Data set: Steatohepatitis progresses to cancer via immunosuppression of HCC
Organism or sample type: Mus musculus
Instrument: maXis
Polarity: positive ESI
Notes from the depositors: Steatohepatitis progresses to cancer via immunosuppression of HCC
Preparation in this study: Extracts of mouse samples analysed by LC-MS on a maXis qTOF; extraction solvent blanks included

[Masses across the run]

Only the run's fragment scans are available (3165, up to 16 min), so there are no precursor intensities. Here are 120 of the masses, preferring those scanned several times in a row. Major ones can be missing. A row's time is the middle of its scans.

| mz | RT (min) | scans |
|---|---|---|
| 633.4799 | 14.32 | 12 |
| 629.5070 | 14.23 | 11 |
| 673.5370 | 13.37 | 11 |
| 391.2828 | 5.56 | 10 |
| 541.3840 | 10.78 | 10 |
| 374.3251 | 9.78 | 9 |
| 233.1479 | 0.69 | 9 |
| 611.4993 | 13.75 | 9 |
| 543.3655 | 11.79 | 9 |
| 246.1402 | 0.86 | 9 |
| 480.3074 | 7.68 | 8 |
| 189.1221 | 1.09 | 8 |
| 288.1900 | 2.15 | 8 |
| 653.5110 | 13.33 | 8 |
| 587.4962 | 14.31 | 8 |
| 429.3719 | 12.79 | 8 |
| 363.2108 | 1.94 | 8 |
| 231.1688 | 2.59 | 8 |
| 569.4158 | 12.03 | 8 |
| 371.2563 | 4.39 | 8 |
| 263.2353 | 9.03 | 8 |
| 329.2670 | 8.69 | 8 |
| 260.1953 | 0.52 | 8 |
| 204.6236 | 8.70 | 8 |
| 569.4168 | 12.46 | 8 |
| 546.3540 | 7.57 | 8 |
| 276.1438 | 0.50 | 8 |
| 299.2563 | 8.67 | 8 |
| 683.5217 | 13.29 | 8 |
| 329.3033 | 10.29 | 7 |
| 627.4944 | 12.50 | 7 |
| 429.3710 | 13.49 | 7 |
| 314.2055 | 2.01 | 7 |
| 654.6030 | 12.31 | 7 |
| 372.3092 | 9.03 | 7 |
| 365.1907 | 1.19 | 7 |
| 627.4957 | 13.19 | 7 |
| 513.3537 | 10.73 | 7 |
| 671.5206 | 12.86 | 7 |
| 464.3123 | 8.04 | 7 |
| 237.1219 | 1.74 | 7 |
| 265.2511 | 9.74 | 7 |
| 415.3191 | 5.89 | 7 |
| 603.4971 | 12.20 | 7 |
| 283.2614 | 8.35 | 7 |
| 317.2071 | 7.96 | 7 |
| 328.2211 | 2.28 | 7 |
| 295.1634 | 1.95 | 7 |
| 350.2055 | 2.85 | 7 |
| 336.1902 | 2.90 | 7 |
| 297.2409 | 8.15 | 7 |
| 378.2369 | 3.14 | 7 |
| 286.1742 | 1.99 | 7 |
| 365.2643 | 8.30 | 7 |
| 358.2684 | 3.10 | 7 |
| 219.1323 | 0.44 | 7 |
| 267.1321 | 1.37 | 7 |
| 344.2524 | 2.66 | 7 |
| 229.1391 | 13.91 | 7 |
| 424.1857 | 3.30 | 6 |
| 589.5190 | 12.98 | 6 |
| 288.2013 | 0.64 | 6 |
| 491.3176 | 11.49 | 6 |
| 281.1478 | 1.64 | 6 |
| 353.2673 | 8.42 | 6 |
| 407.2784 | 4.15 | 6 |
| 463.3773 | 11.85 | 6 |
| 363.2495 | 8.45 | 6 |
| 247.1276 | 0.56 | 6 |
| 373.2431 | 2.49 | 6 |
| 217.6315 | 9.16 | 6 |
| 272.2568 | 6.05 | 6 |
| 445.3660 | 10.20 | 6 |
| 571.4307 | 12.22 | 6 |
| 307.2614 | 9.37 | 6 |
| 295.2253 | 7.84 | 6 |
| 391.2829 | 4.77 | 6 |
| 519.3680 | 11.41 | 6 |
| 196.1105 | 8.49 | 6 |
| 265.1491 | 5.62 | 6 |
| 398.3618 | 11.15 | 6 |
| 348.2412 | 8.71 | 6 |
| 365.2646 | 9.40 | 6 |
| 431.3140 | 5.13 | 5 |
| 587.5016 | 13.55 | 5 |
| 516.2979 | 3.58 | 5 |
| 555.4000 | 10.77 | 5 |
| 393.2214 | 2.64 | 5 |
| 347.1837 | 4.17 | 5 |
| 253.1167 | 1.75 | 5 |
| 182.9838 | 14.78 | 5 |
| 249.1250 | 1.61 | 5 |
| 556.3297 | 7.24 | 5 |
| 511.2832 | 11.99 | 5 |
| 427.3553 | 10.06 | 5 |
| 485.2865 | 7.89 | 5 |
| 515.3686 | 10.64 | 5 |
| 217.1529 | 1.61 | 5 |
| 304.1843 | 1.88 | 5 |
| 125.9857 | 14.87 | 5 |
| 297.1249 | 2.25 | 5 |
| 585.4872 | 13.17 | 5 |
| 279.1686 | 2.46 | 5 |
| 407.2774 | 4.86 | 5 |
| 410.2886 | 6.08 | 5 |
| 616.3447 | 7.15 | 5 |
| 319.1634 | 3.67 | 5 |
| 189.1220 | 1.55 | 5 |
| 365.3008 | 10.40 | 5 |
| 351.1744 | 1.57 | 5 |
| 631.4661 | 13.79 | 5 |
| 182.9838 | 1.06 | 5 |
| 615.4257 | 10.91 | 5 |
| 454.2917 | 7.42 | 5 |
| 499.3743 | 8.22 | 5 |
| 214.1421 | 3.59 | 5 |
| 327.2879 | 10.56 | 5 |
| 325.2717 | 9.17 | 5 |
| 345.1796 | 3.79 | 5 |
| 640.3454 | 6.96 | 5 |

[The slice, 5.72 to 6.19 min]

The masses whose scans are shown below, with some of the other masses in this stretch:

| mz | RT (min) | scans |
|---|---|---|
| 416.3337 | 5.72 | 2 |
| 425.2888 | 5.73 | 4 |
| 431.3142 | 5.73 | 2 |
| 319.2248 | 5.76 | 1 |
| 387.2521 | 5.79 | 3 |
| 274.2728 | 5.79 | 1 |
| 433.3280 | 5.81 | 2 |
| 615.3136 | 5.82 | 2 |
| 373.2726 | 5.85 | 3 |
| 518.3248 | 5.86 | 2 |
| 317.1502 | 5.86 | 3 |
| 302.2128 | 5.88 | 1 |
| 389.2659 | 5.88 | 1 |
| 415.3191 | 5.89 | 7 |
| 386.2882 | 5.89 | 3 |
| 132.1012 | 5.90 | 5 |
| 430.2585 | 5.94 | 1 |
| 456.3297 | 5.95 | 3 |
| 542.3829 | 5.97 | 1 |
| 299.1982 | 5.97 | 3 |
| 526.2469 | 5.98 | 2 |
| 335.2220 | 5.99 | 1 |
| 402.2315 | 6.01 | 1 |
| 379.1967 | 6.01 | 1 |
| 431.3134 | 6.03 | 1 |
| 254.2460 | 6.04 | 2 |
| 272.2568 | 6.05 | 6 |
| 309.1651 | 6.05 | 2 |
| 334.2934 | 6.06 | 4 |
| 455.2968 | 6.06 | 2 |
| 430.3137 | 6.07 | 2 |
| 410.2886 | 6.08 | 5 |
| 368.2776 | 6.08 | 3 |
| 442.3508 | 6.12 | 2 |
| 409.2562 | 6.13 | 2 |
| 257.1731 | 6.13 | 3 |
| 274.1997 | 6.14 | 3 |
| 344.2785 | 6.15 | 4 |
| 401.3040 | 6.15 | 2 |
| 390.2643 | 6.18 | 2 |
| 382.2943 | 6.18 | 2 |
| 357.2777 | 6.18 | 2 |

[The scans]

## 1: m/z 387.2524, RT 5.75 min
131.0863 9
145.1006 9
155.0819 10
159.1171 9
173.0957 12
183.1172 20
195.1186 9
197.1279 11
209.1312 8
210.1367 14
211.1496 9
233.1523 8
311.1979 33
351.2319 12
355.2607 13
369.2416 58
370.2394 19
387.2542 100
Ion formula C24H35O4+; adduct and structure open.
Annotated peaks:
- 387.2542: precursor
- 369.2416: C24H33O3+ (H2O lost)
- 351.2319: C24H31O2+ (2 H2O lost)
- 311.1979: C21H27O2+ (C3H8O2 lost)
- 233.1523: C15H21O2+ (C9H14O2 lost)
- 209.1312: C16H17+ (C8H18O4 lost)
- 183.1172: C14H15+
- 173.0957: C12H13O+
- 159.1171: C12H15+
- 145.1006: C11H13+

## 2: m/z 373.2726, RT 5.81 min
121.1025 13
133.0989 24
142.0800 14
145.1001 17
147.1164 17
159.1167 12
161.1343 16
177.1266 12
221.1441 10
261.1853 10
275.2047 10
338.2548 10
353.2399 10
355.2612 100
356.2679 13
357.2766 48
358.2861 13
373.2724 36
Ion formula C24H37O3+; adduct and structure open.
Annotated peaks:
- 373.2724: precursor
- 356.2679: C24H36O2+•
- 355.2612: C24H35O2+ (H2O lost)
- 261.1853: C17H25O2+ (C7H12O lost)
- 177.1266: C12H17O+ (C12H20O2 lost)
- 159.1167: C12H15+
- 147.1164: C11H15+
- 145.1001: C11H13+

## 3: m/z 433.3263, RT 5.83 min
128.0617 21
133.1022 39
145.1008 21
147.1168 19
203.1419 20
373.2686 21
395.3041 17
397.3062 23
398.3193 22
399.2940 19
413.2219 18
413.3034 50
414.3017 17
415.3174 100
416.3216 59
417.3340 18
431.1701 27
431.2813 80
Ion formula probably C27H45O4+. Another ion of the same compound would help confirm this.

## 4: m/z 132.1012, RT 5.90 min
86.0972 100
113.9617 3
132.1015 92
Ion C6H14NO2+, likely [M+H]+ of C6H13NO2; structure open.
Possible structures for C6H13NO2 [M+H]+ (probability):
- Leucine, CC(C)CC(N)C(=O)O (0.46)
- Isoleucine, CCC(C)C(N)C(=O)O (0.10)
- not listed (0.44)
Annotated peaks:
- 132.1015: precursor
- 86.0972: C5H12N+ (CH2O2 lost)

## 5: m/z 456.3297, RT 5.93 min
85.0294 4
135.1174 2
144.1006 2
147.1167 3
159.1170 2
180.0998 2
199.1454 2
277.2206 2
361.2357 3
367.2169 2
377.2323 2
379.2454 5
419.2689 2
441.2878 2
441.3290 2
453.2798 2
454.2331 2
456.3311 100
[M+H]+ of CAR 18:2;O2, C25H45NO6 (rule-based lipid annotation). Only the carbons, unsaturation and extra oxygens of the chain are known.
Annotated peaks:
- 456.3311: precursor
- 379.2454: C22H35O5+
- 361.2357: C22H33O4+
- 180.0998: C10H14NO2+
- 159.1170: C12H15+
- 147.1167: C11H15+
- 144.1006: C7H14NO2+
- 135.1174: C10H15+

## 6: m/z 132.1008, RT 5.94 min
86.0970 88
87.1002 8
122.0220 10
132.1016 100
Ion C6H14NO2+, likely [M+H]+ of C6H13NO2; structure open. Likely class: Carboxylic acids and derivatives.
Annotated peaks:
- 132.1016: precursor
- 86.0970: C5H12N+ (CH2O2 lost)

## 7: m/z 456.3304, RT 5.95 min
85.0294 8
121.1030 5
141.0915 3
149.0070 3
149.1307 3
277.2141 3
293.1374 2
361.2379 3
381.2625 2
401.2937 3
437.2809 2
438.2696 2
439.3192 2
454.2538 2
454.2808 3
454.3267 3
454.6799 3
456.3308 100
Lipid: CAR 18:2;O2 (C25H45NO6, [M+H]+).
Annotated peaks:
- 456.3308: precursor
- 401.2937: C25H39NO3+•
- 381.2625: C22H37O5+ (C3H9NO lost)
- 361.2379: C22H33O4+
- 277.2141: C18H29O2+ (C7H17NO4 lost)
- 149.1307: C11H17+
- 149.0070: C4H5O6+
- 141.0915: C8H13O2+

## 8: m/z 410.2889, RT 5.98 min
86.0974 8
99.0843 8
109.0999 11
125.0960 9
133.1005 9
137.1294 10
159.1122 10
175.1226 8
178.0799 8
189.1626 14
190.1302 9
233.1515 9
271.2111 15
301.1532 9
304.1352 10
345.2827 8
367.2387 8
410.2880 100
Ion formula probably C23H40NO5+. A better scan would help confirm this.

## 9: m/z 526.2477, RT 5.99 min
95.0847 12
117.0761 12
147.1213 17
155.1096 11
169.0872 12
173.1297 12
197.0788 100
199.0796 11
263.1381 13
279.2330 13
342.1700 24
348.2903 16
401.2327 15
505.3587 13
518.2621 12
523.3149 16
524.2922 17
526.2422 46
Small ions: 95.0847 C7H11+.

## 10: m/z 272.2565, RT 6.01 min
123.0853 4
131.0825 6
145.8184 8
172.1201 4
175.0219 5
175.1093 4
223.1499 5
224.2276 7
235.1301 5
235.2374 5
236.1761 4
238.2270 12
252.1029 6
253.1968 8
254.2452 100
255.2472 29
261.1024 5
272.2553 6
Ion C16H34NO2+, likely [M+H]+ of C16H33NO2; structure open.
Annotated peaks:
- 272.2553: precursor
- 254.2452: C16H32NO+ (H2O lost)

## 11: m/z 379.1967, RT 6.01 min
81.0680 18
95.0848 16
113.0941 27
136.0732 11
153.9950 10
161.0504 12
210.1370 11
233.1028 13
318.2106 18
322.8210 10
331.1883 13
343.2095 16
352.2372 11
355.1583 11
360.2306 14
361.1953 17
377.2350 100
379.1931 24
Small ions: 95.0848 C7H11+.

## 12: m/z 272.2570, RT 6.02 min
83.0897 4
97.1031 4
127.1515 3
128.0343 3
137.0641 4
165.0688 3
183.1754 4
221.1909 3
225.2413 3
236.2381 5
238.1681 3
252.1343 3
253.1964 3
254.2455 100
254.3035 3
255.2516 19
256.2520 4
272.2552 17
Ion C16H34NO2+, likely [M+H]+ of C16H33NO2; structure open. A better scan would help confirm this.
Annotated peaks:
- 272.2552: precursor
- 254.2455: C16H32NO+ (H2O lost)

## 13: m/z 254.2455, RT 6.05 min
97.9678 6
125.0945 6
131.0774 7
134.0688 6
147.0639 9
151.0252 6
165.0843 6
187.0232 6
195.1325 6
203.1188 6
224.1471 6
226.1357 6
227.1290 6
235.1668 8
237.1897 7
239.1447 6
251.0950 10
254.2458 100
Ion formula probably C16H32NO+. A better scan would help confirm this.

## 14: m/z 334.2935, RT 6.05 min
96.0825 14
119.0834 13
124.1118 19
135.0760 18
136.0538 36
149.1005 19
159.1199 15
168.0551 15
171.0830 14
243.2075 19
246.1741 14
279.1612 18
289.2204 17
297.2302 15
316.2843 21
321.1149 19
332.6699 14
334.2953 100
Ion formula probably C18H40NO4+. A better scan would help confirm this. Some main peaks are unassigned, so the spectrum may be mixed.

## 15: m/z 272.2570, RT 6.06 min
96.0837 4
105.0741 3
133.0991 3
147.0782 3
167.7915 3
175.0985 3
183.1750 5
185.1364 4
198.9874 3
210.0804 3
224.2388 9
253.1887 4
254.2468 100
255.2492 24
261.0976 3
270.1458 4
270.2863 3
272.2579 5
Ion formula C16H34NO2+; adduct and structure open. A better scan would help confirm this.
Annotated peaks:
- 272.2579: precursor
- 254.2468: C16H32NO+ (H2O lost)

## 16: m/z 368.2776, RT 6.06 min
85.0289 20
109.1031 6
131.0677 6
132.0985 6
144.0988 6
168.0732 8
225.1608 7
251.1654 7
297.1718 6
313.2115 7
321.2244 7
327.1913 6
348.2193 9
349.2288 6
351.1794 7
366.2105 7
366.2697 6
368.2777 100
Ion formula probably C21H38NO4+.

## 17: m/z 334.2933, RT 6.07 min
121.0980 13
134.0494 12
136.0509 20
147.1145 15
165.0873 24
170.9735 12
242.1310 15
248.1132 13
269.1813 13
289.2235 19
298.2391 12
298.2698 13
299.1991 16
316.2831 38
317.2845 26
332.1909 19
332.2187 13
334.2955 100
Ion formula probably C18H40NO4+.

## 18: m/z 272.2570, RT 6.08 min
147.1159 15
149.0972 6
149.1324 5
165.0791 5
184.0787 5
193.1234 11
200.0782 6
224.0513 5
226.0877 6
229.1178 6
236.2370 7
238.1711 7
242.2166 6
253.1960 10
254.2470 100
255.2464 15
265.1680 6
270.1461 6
Ion C16H34NO2+, likely [M+H]+ of C16H33NO2; structure open.
Annotated peaks:
- 254.2470: C16H32NO+ (H2O lost)
- 236.2370: C16H30N+ (2 H2O lost)
- 149.1324: C11H17+
- 147.1159: C11H15+

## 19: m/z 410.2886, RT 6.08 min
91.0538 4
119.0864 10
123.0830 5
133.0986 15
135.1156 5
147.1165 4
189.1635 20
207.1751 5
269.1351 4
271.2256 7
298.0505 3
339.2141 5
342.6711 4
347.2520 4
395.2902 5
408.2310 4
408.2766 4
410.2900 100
Ion formula probably C23H40NO5+.

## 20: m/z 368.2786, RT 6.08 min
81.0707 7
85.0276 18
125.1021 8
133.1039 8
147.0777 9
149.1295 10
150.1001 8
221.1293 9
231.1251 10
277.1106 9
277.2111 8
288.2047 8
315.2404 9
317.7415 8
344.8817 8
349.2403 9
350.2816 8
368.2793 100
Ion formula probably C21H38NO4+.

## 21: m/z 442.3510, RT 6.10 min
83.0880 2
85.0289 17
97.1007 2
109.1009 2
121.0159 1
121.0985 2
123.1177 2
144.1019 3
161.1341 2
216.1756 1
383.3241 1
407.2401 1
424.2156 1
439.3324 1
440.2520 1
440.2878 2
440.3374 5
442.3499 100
Lipid: CAR 18:1;O (C25H47NO5, [M+H]+).
Annotated peaks:
- 442.3499: precursor
- 144.1019: C7H14NO2+
- 109.1009: C8H13+
- 97.1007: C7H13+
- 85.0289: C4H5O2+

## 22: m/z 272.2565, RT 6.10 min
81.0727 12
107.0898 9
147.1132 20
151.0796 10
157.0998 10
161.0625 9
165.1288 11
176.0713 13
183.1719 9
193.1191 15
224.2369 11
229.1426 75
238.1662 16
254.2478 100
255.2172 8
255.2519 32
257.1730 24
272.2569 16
Ion C16H34NO2+, likely [M+H]+ of C16H33NO2; structure open. Some main peaks are unassigned, so the spectrum may be mixed.

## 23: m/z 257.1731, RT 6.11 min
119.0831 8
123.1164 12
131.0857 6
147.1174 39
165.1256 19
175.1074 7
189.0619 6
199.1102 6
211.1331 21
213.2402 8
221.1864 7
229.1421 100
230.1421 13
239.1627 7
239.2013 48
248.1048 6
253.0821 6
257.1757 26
Ion formula probably C14H25O4+.
Possible structures for C14H24O4 [M+H]+ (probability):
- CCOC(=O)C1C(C)(CC(C)C)OC(=O)C1(C)C (0.07)
- ethyl 5-heptyl-2-oxooxolane-3-carboxylate, CCCCCCCC1CC(C(=O)OCC)C(=O)O1 (0.06)
- CCOC(=O)C1CCCC12OC(O)CCC2(C)C (0.05)
- 7-ethoxycarbonyl-2-ethylnon-4-enoic acid, CCOC(=O)C(CC)CC=CCC(CC)C(=O)O (0.04)
- not listed (0.78)
Annotated peaks:
- 257.1757: precursor
- 239.1627: C14H23O3+ (H2O lost)
- 229.1421: C12H21O4+ (C2H4 lost)
- 211.1331: C12H19O3+ (C2H6O lost)
- 165.1256: C11H17O+ (C3H8O3 lost)
- 147.1174: C11H15+
- 131.0857: C10H11+
- 123.1164: C9H15+ (C5H10O4 lost)

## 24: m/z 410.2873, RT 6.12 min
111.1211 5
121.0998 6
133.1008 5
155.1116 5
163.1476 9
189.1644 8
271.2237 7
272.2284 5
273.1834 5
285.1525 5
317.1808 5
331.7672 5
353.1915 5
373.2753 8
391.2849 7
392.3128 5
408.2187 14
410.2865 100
Ion formula probably C23H40NO5+.

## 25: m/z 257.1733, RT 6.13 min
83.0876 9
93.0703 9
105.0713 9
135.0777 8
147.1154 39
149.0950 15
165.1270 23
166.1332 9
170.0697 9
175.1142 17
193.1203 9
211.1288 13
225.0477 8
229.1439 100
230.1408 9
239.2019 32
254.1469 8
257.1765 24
Ion formula probably C14H25O4+. A better scan would help confirm this.
Possible structures for C14H24O4 [M+H]+ (probability):
- ethyl 5-heptyl-2-oxooxolane-3-carboxylate, CCCCCCCC1CC(C(=O)OCC)C(=O)O1 (0.15)
- dimethyl (E)-dodec-2-enedioate, COC(=O)C=CCCCCCCCCC(=O)OC (0.06)
- CCOC(=O)C1C(C)(CC(C)C)OC(=O)C1(C)C (0.05)
- not listed (0.74)
Annotated peaks:
- 257.1765: precursor
- 229.1439: C12H21O4+ (C2H4 lost)
- 193.1203: C12H17O2+
- 165.1270: C11H17O+ (C3H8O3 lost)
- 147.1154: C11H15+
- 93.0703: C7H9+ (C7H16O4 lost)

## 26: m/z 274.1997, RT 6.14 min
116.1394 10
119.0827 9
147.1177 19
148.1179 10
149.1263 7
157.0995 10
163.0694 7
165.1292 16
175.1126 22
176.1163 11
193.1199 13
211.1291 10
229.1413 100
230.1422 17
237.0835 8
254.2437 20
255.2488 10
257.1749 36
Ion formula probably C14H28NO4+. A better scan would help confirm this.

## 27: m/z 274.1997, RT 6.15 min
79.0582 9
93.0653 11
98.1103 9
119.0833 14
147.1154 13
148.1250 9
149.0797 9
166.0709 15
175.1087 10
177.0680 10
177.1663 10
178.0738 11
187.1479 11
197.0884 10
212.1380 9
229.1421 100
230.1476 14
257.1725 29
Ion C14H28NO4+, likely [M+NH4]+ of C14H24O4; structure open. A better scan would help confirm this.
Possible structures for C14H24O4 [M+NH4]+ (probability):
- CCOC(=O)CCCCCCCC1CCC(=O)O1 (in silico) (0.17)
- ethyl 5-heptyl-2-oxooxolane-3-carboxylate, CCCCCCCC1CC(C(=O)OCC)C(=O)O1 (0.06)
- not listed (0.77)
Annotated peaks:
- 257.1725: C14H25O4+ (NH3 lost)
- 229.1421: C12H21O4+ (C2H7N lost)
- 149.0797: C6H13O4+ (C8H15N lost)
- 147.1154: C11H15+

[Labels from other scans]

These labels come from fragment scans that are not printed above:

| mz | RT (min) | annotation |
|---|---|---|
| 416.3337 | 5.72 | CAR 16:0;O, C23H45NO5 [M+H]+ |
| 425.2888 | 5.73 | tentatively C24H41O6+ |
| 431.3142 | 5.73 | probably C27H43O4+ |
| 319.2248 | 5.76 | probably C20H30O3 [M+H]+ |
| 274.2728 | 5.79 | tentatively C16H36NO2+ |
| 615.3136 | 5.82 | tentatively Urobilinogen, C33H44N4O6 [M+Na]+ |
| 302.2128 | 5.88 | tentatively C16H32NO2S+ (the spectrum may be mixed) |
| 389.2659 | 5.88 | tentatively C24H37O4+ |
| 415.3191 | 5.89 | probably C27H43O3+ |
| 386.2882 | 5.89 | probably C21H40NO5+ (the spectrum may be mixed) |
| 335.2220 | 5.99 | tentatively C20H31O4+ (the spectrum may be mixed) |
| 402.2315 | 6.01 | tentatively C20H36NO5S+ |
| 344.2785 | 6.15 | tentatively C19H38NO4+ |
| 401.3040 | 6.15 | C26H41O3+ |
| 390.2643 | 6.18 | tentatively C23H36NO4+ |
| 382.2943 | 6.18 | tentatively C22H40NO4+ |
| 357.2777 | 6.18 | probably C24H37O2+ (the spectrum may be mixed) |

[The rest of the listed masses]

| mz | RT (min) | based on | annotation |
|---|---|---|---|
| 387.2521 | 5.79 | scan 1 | C24H35O4+ |
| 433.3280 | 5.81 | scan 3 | tentatively C27H45O4+ |
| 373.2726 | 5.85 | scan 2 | C24H37O3+ |
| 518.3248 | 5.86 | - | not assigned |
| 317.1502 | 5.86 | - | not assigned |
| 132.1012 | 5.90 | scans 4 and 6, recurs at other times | probably C6H13NO2 [M+H]+ (perhaps background, or a peak's tail) |
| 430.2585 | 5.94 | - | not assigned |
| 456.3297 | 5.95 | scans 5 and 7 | CAR 18:2;O2, C25H45NO6 [M+H]+ |
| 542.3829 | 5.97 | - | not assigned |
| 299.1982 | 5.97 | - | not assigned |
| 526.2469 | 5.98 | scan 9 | not assigned |
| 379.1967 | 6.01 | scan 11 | not assigned |
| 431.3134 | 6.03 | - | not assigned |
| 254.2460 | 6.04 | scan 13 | tentatively C16H32NO+ |
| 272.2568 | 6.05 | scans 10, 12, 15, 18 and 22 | probably C16H33NO2 [M+H]+ |
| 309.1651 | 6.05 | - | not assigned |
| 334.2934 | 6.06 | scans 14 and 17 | tentatively C18H40NO4+ (the spectrum may be mixed) |
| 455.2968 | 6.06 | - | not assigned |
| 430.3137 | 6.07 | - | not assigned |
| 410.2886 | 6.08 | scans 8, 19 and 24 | tentatively C23H40NO5+ |
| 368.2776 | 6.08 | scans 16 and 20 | tentatively C21H38NO4+ |
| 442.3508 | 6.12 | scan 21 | CAR 18:1;O, C25H47NO5 [M+H]+ |
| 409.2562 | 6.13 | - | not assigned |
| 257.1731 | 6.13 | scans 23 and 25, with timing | probably [M+H]+ of the molecule that gives 274.1997 (C14H24O4) |
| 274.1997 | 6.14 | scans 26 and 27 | probably C14H24O4 [M+NH4]+ |

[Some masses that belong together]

- At 6.14 min, 2 masses probably come from one molecule, C14H24O4: 274.1997 [M+NH4]+ and 257.1731 [M+H]+.